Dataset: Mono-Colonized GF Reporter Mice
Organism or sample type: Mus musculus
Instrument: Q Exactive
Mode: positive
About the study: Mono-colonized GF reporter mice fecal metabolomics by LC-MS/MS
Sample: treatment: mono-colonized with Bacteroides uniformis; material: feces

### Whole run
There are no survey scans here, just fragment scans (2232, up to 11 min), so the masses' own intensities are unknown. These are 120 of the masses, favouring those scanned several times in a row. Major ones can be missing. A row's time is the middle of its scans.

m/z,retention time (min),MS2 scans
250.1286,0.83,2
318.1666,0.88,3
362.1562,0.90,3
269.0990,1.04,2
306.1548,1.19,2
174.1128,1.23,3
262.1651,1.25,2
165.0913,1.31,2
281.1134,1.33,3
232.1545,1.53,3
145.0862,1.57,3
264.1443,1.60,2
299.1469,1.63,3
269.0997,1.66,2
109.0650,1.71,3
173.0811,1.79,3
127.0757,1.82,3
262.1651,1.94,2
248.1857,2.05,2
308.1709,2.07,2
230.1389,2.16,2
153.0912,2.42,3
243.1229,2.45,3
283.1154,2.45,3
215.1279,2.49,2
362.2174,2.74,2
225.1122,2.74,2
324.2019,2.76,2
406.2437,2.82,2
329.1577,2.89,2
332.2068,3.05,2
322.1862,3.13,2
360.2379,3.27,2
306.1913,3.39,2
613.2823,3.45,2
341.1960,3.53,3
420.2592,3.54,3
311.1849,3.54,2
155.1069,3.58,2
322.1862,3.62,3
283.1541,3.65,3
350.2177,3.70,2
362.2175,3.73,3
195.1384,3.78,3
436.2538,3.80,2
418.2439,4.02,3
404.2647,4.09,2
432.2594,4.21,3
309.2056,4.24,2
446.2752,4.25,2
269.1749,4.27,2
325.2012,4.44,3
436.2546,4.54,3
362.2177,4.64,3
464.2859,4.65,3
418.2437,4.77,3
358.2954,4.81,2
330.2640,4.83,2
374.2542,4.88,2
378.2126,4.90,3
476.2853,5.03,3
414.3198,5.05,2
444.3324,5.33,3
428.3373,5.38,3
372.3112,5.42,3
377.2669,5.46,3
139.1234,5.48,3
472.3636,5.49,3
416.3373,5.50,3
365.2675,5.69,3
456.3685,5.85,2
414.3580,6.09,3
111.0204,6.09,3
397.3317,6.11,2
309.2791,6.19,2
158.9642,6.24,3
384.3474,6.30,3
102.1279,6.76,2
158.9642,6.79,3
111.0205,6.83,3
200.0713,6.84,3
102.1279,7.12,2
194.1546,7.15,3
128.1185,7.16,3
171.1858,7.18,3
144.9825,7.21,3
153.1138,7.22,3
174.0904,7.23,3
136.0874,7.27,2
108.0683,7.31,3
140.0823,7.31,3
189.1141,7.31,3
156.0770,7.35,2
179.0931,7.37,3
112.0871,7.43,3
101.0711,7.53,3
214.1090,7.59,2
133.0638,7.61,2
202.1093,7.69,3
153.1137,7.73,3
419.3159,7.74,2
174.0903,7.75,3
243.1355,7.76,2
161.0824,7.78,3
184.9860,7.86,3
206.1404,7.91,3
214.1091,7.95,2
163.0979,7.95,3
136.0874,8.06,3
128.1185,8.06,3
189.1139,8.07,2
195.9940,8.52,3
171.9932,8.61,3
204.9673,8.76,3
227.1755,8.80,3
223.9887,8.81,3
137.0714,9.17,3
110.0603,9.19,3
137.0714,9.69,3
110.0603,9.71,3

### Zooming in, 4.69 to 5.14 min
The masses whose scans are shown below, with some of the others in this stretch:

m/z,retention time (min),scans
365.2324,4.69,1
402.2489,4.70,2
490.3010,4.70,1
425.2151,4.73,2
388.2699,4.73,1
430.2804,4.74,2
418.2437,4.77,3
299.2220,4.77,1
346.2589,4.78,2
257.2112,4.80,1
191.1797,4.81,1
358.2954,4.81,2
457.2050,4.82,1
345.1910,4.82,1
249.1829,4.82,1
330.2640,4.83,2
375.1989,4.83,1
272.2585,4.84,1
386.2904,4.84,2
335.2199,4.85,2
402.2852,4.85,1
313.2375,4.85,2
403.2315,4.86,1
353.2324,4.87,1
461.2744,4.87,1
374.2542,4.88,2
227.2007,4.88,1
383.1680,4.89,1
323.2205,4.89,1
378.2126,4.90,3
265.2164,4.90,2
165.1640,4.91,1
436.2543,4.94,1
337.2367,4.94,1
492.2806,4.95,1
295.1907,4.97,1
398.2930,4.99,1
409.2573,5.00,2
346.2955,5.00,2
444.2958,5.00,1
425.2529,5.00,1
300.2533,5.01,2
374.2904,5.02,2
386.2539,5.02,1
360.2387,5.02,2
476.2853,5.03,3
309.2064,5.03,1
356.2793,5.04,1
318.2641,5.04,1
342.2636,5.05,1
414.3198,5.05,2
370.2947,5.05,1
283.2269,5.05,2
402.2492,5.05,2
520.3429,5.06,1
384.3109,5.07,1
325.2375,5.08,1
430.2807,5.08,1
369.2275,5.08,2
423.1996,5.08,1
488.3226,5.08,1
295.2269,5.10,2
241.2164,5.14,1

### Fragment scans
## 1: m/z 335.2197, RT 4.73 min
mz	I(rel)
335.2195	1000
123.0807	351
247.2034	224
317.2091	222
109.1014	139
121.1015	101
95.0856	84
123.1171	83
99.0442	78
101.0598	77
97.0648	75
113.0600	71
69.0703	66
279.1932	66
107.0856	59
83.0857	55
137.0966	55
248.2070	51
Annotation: Ion C18H32NaO4+, likely [M+Na]+ of C18H32O4; structure open. Estimated probability 0.81.
Annotated peaks: 69.0703 C5H9+ | 83.0857 C6H11+ | 95.0856 C7H11+ | 97.0648 C6H9O+ | 99.0442 C5H7O2+ | 101.0598 C5H9O2+ | 107.0856 C8H11+ | 109.1014 C8H13+ | 113.0600 C6H9O2+ | 123.1171 C9H15+ | 247.2034 C15H28NaO+ | 279.1932 C15H28NaO3+ | 317.2091 C18H30NaO3+ | 335.2195 C18H32NaO4+ precursor

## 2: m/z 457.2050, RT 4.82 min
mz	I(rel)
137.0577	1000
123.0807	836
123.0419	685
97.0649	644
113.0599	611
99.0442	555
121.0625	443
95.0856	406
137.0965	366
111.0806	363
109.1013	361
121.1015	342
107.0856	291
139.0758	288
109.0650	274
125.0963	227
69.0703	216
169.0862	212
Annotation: Fragments with one fitting formula: 139.0758 C8H11O2+, 125.0963 C8H13O+, 113.0599 C6H9O2+, 111.0806 C7H11O+, 109.1013 C8H13+, 109.0650 C7H9O+, 107.0856 C8H11+, 99.0442 C5H7O2+, 97.0649 C6H9O+, 95.0856 C7H11+, 69.0703 C5H9+. Formula: undetermined. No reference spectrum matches.

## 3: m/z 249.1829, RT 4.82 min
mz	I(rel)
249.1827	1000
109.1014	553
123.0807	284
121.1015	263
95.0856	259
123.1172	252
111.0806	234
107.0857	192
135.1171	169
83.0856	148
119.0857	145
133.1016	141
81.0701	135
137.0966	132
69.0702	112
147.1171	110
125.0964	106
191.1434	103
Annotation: Ion C14H26NaO2+, likely [M+Na]+ of C14H26O2; structure open. This ion alone may not settle the call. Estimated probability 0.88.
Annotated peaks: 69.0702 C5H9+ | 81.0701 C6H9+ | 83.0856 C6H11+ | 95.0856 C7H11+ | 107.0857 C8H11+ | 109.1014 C8H13+ | 111.0806 C7H11O+ | 119.0857 C9H11+ | 123.1172 C9H15+ | 125.0964 C8H13O+ | 133.1016 C10H13+ | 135.1171 C10H15+ | 147.1171 C11H15+ | 249.1827 C14H26NaO2+ precursor

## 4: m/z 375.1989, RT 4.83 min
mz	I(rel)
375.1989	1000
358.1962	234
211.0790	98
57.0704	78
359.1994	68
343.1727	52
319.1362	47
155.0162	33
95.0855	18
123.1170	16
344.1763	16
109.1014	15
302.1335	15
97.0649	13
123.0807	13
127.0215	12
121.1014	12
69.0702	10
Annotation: Ion C22H31O3S+, likely [M+H]+ of C22H30O3S; structure open. This scan alone may not settle the call. Estimated probability 0.71.
Ranked candidates for C22H30O3S [M+H]+: 22% Cc1cc(O)c(C(C)(C)C)cc1S(=O)c1cc(C(C)(C)C)c(O)cc1C | 11% Cc1cc(S(=O)c2cc(C)c(O)c(C(C)(C)C)c2)cc(C(C)(C)C)c1O | 67% not listed
Annotated peaks: 57.0704 C4H9+ | 69.0702 C5H9+ | 95.0855 C7H11+ | 97.0649 C6H9O+ | 109.1014 C8H13+ | 123.1170 C9H15+ | 127.0215 C6H7OS+ | 155.0162 C7H7O2S+ | 211.0790 C11H15O2S+ | 319.1362 C18H23O3S+ | 343.1727 C21H27O2S+ | 358.1962 C22H30O2S+• | 375.1989 C22H31O3S+ precursor

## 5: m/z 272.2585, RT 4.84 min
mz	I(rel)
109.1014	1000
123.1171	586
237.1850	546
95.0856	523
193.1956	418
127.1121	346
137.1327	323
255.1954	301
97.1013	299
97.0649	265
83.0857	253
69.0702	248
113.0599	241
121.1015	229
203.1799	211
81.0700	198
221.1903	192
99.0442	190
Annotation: Ion C16H34NO2+, likely [M+NH4]+ of C16H30O2; structure open. Estimated probability 0.83.
Annotated peaks: 69.0702 C5H9+ | 81.0700 C6H9+ | 83.0857 C6H11+ | 95.0856 C7H11+ | 97.0649 C6H9O+ | 97.1013 C7H13+ | 99.0442 C5H7O2+ | 109.1014 C8H13+ | 113.0599 C6H9O2+ | 123.1171 C9H15+ | 127.1121 C8H15O+ | 137.1327 C10H17+ | 193.1956 C14H25+

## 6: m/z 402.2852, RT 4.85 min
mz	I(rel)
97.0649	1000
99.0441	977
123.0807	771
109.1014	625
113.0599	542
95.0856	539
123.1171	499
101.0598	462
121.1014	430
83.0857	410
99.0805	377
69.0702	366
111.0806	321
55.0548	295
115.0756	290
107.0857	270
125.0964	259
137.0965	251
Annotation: Ion C21H40NO6+, likely [M+NH4]+ of C21H36O6; structure open. Estimated probability 0.90.
Annotated peaks: 55.0548 C4H7+ | 69.0702 C5H9+ | 83.0857 C6H11+ | 95.0856 C7H11+ | 97.0649 C6H9O+ | 99.0441 C5H7O2+ | 99.0805 C6H11O+ | 101.0598 C5H9O2+ | 107.0857 C8H11+ | 109.1014 C8H13+ | 111.0806 C7H11O+ | 113.0599 C6H9O2+ | 115.0756 C6H11O2+ | 123.1171 C9H15+ | 125.0964 C8H13O+

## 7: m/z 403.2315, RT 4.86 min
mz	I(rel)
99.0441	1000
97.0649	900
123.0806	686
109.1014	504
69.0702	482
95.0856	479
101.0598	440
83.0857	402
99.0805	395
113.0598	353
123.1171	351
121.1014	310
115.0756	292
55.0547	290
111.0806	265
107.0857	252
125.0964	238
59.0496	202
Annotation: Level 4: C20H34O8 | [M+H]+.
Annotated peaks: 55.0547 C4H7+ | 59.0496 C3H7O+ | 69.0702 C5H9+ | 83.0857 C6H11+ | 95.0856 C7H11+ | 97.0649 C6H9O+ | 99.0441 C5H7O2+ | 99.0805 C6H11O+ | 101.0598 C5H9O2+ | 107.0857 C8H11+ | 109.1014 C8H13+ | 111.0806 C7H11O+ | 113.0598 C6H9O2+ | 115.0756 C6H11O2+ | 123.1171 C9H15+ | 125.0964 C8H13O+

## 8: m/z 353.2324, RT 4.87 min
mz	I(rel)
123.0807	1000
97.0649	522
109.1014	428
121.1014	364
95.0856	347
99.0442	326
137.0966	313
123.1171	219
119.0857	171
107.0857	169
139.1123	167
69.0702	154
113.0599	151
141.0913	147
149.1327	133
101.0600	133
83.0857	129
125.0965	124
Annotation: Composition C20H33O5+; not identified further. Estimated probability 1.00.
Annotated peaks: 69.0702 C5H9+ | 83.0857 C6H11+ | 95.0856 C7H11+ | 97.0649 C6H9O+ | 99.0442 C5H7O2+ | 101.0600 C5H9O2+ | 107.0857 C8H11+ | 109.1014 C8H13+ | 113.0599 C6H9O2+ | 119.0857 C9H11+ | 123.1171 C9H15+ | 125.0965 C8H13O+ | 139.1123 C9H15O+ | 141.0913 C8H13O2+ | 149.1327 C11H17+

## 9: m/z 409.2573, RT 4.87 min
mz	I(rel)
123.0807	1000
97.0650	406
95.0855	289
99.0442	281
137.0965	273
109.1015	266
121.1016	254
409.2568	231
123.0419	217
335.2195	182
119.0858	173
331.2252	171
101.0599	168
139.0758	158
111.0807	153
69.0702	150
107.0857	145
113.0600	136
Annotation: Fragments with one fitting formula: 139.0758 C8H11O2+, 119.0858 C9H11+, 113.0600 C6H9O2+, 111.0807 C7H11O+, 109.1015 C8H13+, 107.0857 C8H11+, 101.0599 C5H9O2+, 99.0442 C5H7O2+, 97.0650 C6H9O+, 95.0855 C7H11+, 69.0702 C5H9+. Formula candidates: C23H37O6+, score 0.12. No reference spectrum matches.

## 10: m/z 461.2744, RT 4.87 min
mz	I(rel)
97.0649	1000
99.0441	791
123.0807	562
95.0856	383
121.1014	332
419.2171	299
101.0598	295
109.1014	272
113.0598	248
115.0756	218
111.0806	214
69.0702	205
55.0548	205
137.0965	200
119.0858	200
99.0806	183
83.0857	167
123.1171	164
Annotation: Tentative composition C23H41O9+. This spectrum alone may not be enough to confirm it. Estimated probability 0.72.
Annotated peaks: 55.0548 C4H7+ | 69.0702 C5H9+ | 83.0857 C6H11+ | 95.0856 C7H11+ | 97.0649 C6H9O+ | 99.0441 C5H7O2+ | 99.0806 C6H11O+ | 101.0598 C5H9O2+ | 109.1014 C8H13+ | 111.0806 C7H11O+ | 113.0598 C6H9O2+ | 115.0756 C6H11O2+ | 119.0858 C9H11+ | 123.1171 C9H15+

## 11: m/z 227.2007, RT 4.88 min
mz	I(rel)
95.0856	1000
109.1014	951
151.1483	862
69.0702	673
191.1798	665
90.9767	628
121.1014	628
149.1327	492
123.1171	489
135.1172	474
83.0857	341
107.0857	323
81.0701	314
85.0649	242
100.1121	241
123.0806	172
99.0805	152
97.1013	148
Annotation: Comes out with scan 3, and the two masses fit one molecule, C14H26O2, as [M+Na]+ there and [M+H]+ here. The ion is then C14H27O2+.
Annotated peaks: 69.0702 C5H9+ | 81.0701 C6H9+ | 83.0857 C6H11+ | 85.0649 C5H9O+ | 95.0856 C7H11+ | 97.1013 C7H13+ | 99.0805 C6H11O+ | 107.0857 C8H11+ | 109.1014 C8H13+ | 123.1171 C9H15+ | 149.1327 C11H17+ | 151.1483 C11H19+ | 191.1798 C14H23+

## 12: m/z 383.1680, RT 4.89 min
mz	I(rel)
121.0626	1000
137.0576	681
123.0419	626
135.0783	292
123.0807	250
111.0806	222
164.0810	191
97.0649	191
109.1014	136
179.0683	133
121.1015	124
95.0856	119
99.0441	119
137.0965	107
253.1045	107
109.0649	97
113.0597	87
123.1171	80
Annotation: Ion C17H28NaO8+, likely [M+Na]+ of C17H28O8; structure open. Estimated probability 0.87.
Annotated peaks: 95.0856 C7H11+ | 97.0649 C6H9O+ | 99.0441 C5H7O2+ | 109.0649 C7H9O+ | 109.1014 C8H13+ | 111.0806 C7H11O+ | 113.0597 C6H9O2+ | 121.0626 C6H10NaO+ | 123.0419 C5H8NaO2+ | 123.1171 C9H15+ | 135.0783 C7H12NaO+ | 137.0576 C6H10NaO2+ | 179.0683 C8H12NaO3+ | 253.1045 C11H18NaO5+

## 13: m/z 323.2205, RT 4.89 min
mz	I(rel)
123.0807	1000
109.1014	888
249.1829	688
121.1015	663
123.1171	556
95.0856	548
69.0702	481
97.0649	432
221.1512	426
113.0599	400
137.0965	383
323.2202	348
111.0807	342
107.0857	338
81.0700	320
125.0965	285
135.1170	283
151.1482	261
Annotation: Tentative composition C17H32NaO4+. This spectrum alone may not be enough to confirm it. Estimated probability 0.54.
Annotated peaks: 69.0702 C5H9+ | 81.0700 C6H9+ | 95.0856 C7H11+ | 97.0649 C6H9O+ | 107.0857 C8H11+ | 109.1014 C8H13+ | 111.0807 C7H11O+ | 113.0599 C6H9O2+ | 123.1171 C9H15+ | 125.0965 C8H13O+ | 135.1170 C10H15+ | 151.1482 C11H19+ | 221.1512 C12H22NaO2+ | 249.1829 C14H26NaO2+ | 323.2202 C17H32NaO4+ precursor

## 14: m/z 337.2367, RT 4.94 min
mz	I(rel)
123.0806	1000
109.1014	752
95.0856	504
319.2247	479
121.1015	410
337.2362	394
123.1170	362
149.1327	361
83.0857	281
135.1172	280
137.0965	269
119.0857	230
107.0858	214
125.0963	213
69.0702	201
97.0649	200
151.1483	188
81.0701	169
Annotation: Composition C20H33O4+; not identified further. Estimated probability 1.00.
Annotated peaks: 69.0702 C5H9+ | 81.0701 C6H9+ | 83.0857 C6H11+ | 95.0856 C7H11+ | 97.0649 C6H9O+ | 107.0858 C8H11+ | 109.1014 C8H13+ | 119.0857 C9H11+ | 123.1170 C9H15+ | 125.0963 C8H13O+ | 135.1172 C10H15+ | 149.1327 C11H17+ | 151.1483 C11H19+ | 337.2362 C20H33O4+ precursor

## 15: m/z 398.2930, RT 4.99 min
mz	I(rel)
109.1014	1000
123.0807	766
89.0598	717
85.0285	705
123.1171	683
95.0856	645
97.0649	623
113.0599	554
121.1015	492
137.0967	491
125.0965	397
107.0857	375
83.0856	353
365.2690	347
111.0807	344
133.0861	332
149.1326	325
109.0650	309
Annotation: Fragments with one fitting formula: 149.1326 C11H17+, 133.0861 C6H13O3+, 125.0965 C8H13O+, 123.1171 C9H15+, 113.0599 C6H9O2+, 111.0807 C7H11O+, 109.1014 C8H13+, 109.0650 C7H9O+, 107.0857 C8H11+, 97.0649 C6H9O+, 95.0856 C7H11+, 89.0598 C4H9O2+, 85.0285 C4H5O2+, 83.0856 C6H11+. Often a marker: 133.0861 (polyethylene glycol unit), 89.0598 (polyethylene glycol unit); isomers are possible. Formula: undetermined. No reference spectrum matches.

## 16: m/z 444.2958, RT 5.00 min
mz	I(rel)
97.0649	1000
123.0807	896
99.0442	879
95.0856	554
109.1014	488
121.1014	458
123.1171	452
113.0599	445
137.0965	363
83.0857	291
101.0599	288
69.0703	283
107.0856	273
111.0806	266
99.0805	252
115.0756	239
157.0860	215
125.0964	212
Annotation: Tentative composition C23H42NO7+. Estimated probability 0.82.
Annotated peaks: 69.0703 C5H9+ | 83.0857 C6H11+ | 95.0856 C7H11+ | 97.0649 C6H9O+ | 99.0442 C5H7O2+ | 99.0805 C6H11O+ | 101.0599 C5H9O2+ | 107.0856 C8H11+ | 109.1014 C8H13+ | 111.0806 C7H11O+ | 113.0599 C6H9O2+ | 115.0756 C6H11O2+ | 123.1171 C9H15+ | 125.0964 C8H13O+ | 157.0860 C8H13O3+

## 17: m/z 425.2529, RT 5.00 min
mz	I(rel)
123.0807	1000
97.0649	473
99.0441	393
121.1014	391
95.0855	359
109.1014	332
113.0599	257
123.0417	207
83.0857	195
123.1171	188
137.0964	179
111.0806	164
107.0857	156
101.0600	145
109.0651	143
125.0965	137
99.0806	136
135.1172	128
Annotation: Tentative composition C21H38NaO7+. This ion alone may not settle the call. Estimated probability 0.58.
Annotated peaks: 83.0857 C6H11+ | 95.0855 C7H11+ | 97.0649 C6H9O+ | 99.0441 C5H7O2+ | 99.0806 C6H11O+ | 101.0600 C5H9O2+ | 107.0857 C8H11+ | 109.0651 C7H9O+ | 109.1014 C8H13+ | 111.0806 C7H11O+ | 113.0599 C6H9O2+ | 123.0417 C5H8NaO2+ | 123.1171 C9H15+ | 125.0965 C8H13O+ | 135.1172 C10H15+

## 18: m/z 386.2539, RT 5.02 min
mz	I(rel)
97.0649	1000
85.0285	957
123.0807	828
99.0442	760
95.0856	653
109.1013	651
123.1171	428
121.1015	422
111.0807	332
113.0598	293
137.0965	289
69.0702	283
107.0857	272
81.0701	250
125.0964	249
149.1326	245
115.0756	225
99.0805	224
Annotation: Lipid: CAR 13:2;O2 (C20H35NO6, [M+H]+). The places of the oxygens and of any double bond are not determined.
Annotated peaks: 69.0702 C5H9+ | 81.0701 C6H9+ | 85.0285 C4H5O2+ | 95.0856 C7H11+ | 97.0649 C6H9O+ | 99.0442 C5H7O2+ | 99.0805 C6H11O+ | 107.0857 C8H11+ | 109.1013 C8H13+ | 111.0807 C7H11O+ | 113.0598 C6H9O2+ | 115.0756 C6H11O2+ | 123.1171 C9H15+ | 125.0964 C8H13O+ | 149.1326 C11H17+

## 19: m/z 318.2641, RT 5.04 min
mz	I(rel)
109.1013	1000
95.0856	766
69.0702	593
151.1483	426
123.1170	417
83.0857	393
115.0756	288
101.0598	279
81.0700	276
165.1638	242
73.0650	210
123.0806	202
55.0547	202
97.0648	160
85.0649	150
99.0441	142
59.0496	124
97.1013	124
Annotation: Composition C17H36NO4+; not identified further. Estimated probability 0.98.
Annotated peaks: 55.0547 C4H7+ | 59.0496 C3H7O+ | 69.0702 C5H9+ | 73.0650 C4H9O+ | 81.0700 C6H9+ | 83.0857 C6H11+ | 85.0649 C5H9O+ | 95.0856 C7H11+ | 97.0648 C6H9O+ | 97.1013 C7H13+ | 99.0441 C5H7O2+ | 101.0598 C5H9O2+ | 109.1013 C8H13+ | 115.0756 C6H11O2+ | 123.1170 C9H15+ | 151.1483 C11H19+ | 165.1638 C12H21+

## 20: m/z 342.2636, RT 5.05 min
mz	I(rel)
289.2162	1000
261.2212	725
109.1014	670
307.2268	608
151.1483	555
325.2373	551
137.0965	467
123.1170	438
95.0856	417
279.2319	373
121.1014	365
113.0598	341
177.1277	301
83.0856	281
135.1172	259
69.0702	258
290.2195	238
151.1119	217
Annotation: Composition C19H36NO4+; not identified further. Estimated probability 1.00.
Annotated peaks: 69.0702 C5H9+ | 83.0856 C6H11+ | 95.0856 C7H11+ | 109.1014 C8H13+ | 113.0598 C6H9O2+ | 123.1170 C9H15+ | 135.1172 C10H15+ | 151.1119 C10H15O+ | 151.1483 C11H19+ | 177.1277 C12H17O+ | 261.2212 C18H29O+ | 279.2319 C18H31O2+ | 289.2162 C19H29O2+ | 307.2268 C19H31O3+ | 325.2373 C19H33O4+

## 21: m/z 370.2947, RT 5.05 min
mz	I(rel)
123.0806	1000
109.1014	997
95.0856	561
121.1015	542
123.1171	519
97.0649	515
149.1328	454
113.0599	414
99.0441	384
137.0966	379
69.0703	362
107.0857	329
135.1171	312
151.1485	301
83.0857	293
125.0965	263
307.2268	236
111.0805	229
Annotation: Composition C21H40NO4+; not identified further. Estimated probability 1.00.
Annotated peaks: 69.0703 C5H9+ | 83.0857 C6H11+ | 95.0856 C7H11+ | 97.0649 C6H9O+ | 99.0441 C5H7O2+ | 107.0857 C8H11+ | 109.1014 C8H13+ | 111.0805 C7H11O+ | 113.0599 C6H9O2+ | 123.1171 C9H15+ | 125.0965 C8H13O+ | 135.1171 C10H15+ | 149.1328 C11H17+ | 151.1485 C11H19+ | 307.2268 C19H31O3+

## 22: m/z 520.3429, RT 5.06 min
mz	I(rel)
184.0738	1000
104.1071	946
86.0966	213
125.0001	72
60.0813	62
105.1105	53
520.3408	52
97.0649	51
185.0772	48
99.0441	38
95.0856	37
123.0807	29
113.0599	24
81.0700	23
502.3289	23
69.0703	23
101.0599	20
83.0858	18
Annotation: Composition C26H51NO7P+; not identified further. Estimated probability 1.00. Likely class: Glycerophospholipids.
Annotated peaks: 60.0813 C3H10N+ | 86.0966 C5H12N+ | 97.0649 C6H9O+ | 104.1071 C5H14NO+ | 125.0001 C2H6O4P+ | 184.0738 C5H15NO4P+ | 520.3408 C26H51NO7P+ precursor

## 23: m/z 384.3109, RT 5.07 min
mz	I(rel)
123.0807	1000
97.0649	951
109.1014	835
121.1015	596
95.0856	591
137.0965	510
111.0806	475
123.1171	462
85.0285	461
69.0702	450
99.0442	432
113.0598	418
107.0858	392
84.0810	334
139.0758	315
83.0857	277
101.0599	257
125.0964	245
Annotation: Tentative composition C22H42NO4+. Estimated probability 0.66.
Annotated peaks: 69.0702 C5H9+ | 83.0857 C6H11+ | 85.0285 C4H5O2+ | 95.0856 C7H11+ | 97.0649 C6H9O+ | 99.0442 C5H7O2+ | 101.0599 C5H9O2+ | 107.0858 C8H11+ | 109.1014 C8H13+ | 111.0806 C7H11O+ | 113.0598 C6H9O2+ | 123.1171 C9H15+ | 125.0964 C8H13O+ | 139.0758 C8H11O2+

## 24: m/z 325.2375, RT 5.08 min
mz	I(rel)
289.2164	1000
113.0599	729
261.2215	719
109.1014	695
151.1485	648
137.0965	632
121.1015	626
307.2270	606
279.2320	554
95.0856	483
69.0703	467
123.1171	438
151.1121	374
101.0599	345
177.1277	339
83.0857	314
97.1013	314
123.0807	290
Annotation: Composition C19H33O4+; not identified further. Estimated probability 0.98.
Annotated peaks: 69.0703 C5H9+ | 83.0857 C6H11+ | 95.0856 C7H11+ | 97.1013 C7H13+ | 101.0599 C5H9O2+ | 109.1014 C8H13+ | 113.0599 C6H9O2+ | 123.1171 C9H15+ | 151.1121 C10H15O+ | 151.1485 C11H19+ | 177.1277 C12H17O+ | 261.2215 C18H29O+ | 279.2320 C18H31O2+ | 289.2164 C19H29O2+ | 307.2270 C19H31O3+

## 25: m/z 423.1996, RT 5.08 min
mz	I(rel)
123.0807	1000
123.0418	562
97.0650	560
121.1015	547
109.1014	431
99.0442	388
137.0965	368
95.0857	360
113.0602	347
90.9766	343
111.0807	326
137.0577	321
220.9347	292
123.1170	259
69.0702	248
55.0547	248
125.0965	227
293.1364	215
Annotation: Tentative composition C20H32NaO8+. Estimated probability 0.54.
Annotated peaks: 55.0547 C4H7+ | 69.0702 C5H9+ | 95.0857 C7H11+ | 97.0650 C6H9O+ | 99.0442 C5H7O2+ | 109.1014 C8H13+ | 111.0807 C7H11O+ | 113.0602 C6H9O2+ | 123.0418 C5H8NaO2+ | 123.1170 C9H15+ | 125.0965 C8H13O+ | 137.0577 C6H10NaO2+ | 293.1364 C14H22NaO5+

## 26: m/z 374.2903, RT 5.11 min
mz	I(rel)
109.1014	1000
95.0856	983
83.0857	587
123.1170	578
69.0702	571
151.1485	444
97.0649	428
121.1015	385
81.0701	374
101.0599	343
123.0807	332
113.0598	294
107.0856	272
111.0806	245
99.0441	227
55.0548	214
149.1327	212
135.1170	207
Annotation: Ion C20H40NO5+, likely [M+NH4]+ of C20H36O5; structure open. Estimated probability 0.95.
Annotated peaks: 55.0548 C4H7+ | 69.0702 C5H9+ | 81.0701 C6H9+ | 83.0857 C6H11+ | 95.0856 C7H11+ | 97.0649 C6H9O+ | 99.0441 C5H7O2+ | 101.0599 C5H9O2+ | 107.0856 C8H11+ | 109.1014 C8H13+ | 111.0806 C7H11O+ | 113.0598 C6H9O2+ | 123.1170 C9H15+ | 135.1170 C10H15+ | 149.1327 C11H17+ | 151.1485 C11H19+

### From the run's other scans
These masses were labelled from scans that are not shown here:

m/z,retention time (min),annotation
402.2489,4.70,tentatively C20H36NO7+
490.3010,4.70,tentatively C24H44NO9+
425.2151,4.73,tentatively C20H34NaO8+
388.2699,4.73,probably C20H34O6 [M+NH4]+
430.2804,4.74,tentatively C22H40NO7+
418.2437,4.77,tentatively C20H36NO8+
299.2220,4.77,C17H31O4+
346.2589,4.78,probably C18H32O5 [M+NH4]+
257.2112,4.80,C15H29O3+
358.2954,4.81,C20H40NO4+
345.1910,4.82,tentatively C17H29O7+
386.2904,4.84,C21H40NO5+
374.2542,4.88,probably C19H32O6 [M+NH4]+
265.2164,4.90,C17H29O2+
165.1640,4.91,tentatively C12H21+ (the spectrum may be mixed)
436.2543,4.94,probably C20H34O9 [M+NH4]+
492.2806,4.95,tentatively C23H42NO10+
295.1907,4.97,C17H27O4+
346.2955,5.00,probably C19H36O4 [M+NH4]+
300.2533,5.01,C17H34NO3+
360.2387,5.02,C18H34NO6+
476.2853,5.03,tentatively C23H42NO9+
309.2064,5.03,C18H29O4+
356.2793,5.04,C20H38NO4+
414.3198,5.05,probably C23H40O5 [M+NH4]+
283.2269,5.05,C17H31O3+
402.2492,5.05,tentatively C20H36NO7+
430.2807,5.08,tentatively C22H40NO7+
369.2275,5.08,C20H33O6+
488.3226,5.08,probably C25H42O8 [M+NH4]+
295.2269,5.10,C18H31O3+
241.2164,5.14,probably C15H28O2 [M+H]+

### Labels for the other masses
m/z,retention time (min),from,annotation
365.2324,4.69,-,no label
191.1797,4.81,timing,probably [M+H-2H2O]+ of the molecule that gives 227.2007 (C14H26O2)
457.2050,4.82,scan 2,no label
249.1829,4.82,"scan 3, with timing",probably [M+Na]+ of the molecule that gives 227.2007 (C14H26O2)
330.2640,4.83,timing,probably [M+NH4]+ of the molecule that gives 335.2199 (C18H32O4)
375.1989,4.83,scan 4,probably C22H30O3S [M+H]+
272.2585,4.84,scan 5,probably C16H30O2 [M+NH4]+
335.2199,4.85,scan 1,probably C18H32O4 [M+Na]+
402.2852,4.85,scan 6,probably C21H36O6 [M+NH4]+
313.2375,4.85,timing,probably [M+H]+ of the molecule that gives 335.2199 (C18H32O4)
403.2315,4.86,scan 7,probably C20H34O8 [M+H]+
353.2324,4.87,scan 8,C20H33O5+
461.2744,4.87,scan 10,tentatively C23H41O9+
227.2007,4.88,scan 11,probably C14H26O2 [M+H]+
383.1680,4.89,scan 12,probably C17H28O8 [M+Na]+
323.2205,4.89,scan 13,tentatively C17H32NaO4+
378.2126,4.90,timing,probably [M+NH4]+ of the molecule that gives 383.1680 (C17H28O8)
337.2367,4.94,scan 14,C20H33O4+
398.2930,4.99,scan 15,no label
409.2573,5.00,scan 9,no label
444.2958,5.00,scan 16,tentatively C23H42NO7+
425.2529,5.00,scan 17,tentatively C21H38NaO7+
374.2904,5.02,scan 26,probably C20H36O5 [M+NH4]+
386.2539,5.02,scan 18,"CAR 13:2;O2, C20H35NO6 [M+H]+"
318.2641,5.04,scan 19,C17H36NO4+
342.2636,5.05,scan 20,C19H36NO4+
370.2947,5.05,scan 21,C21H40NO4+
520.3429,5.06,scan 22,C26H51NO7P+
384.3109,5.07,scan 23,tentatively C22H42NO4+
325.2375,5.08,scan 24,C19H33O4+
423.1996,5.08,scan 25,tentatively C20H32NaO8+

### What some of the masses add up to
- At 4.85 min, 3 masses probably come from one molecule, C18H32O4: 335.2199 [M+Na]+, 313.2375 [M+H]+ and 330.2640 [M+NH4]+.
- At 4.88 min, 3 masses probably come from one molecule, C14H26O2: 227.2007 [M+H]+, 249.1829 [M+Na]+ and 191.1797 [M+H-2H2O]+.
- At 4.89 min, 2 masses probably come from one molecule, C17H28O8: 383.1680 [M+Na]+ and 378.2126 [M+NH4]+.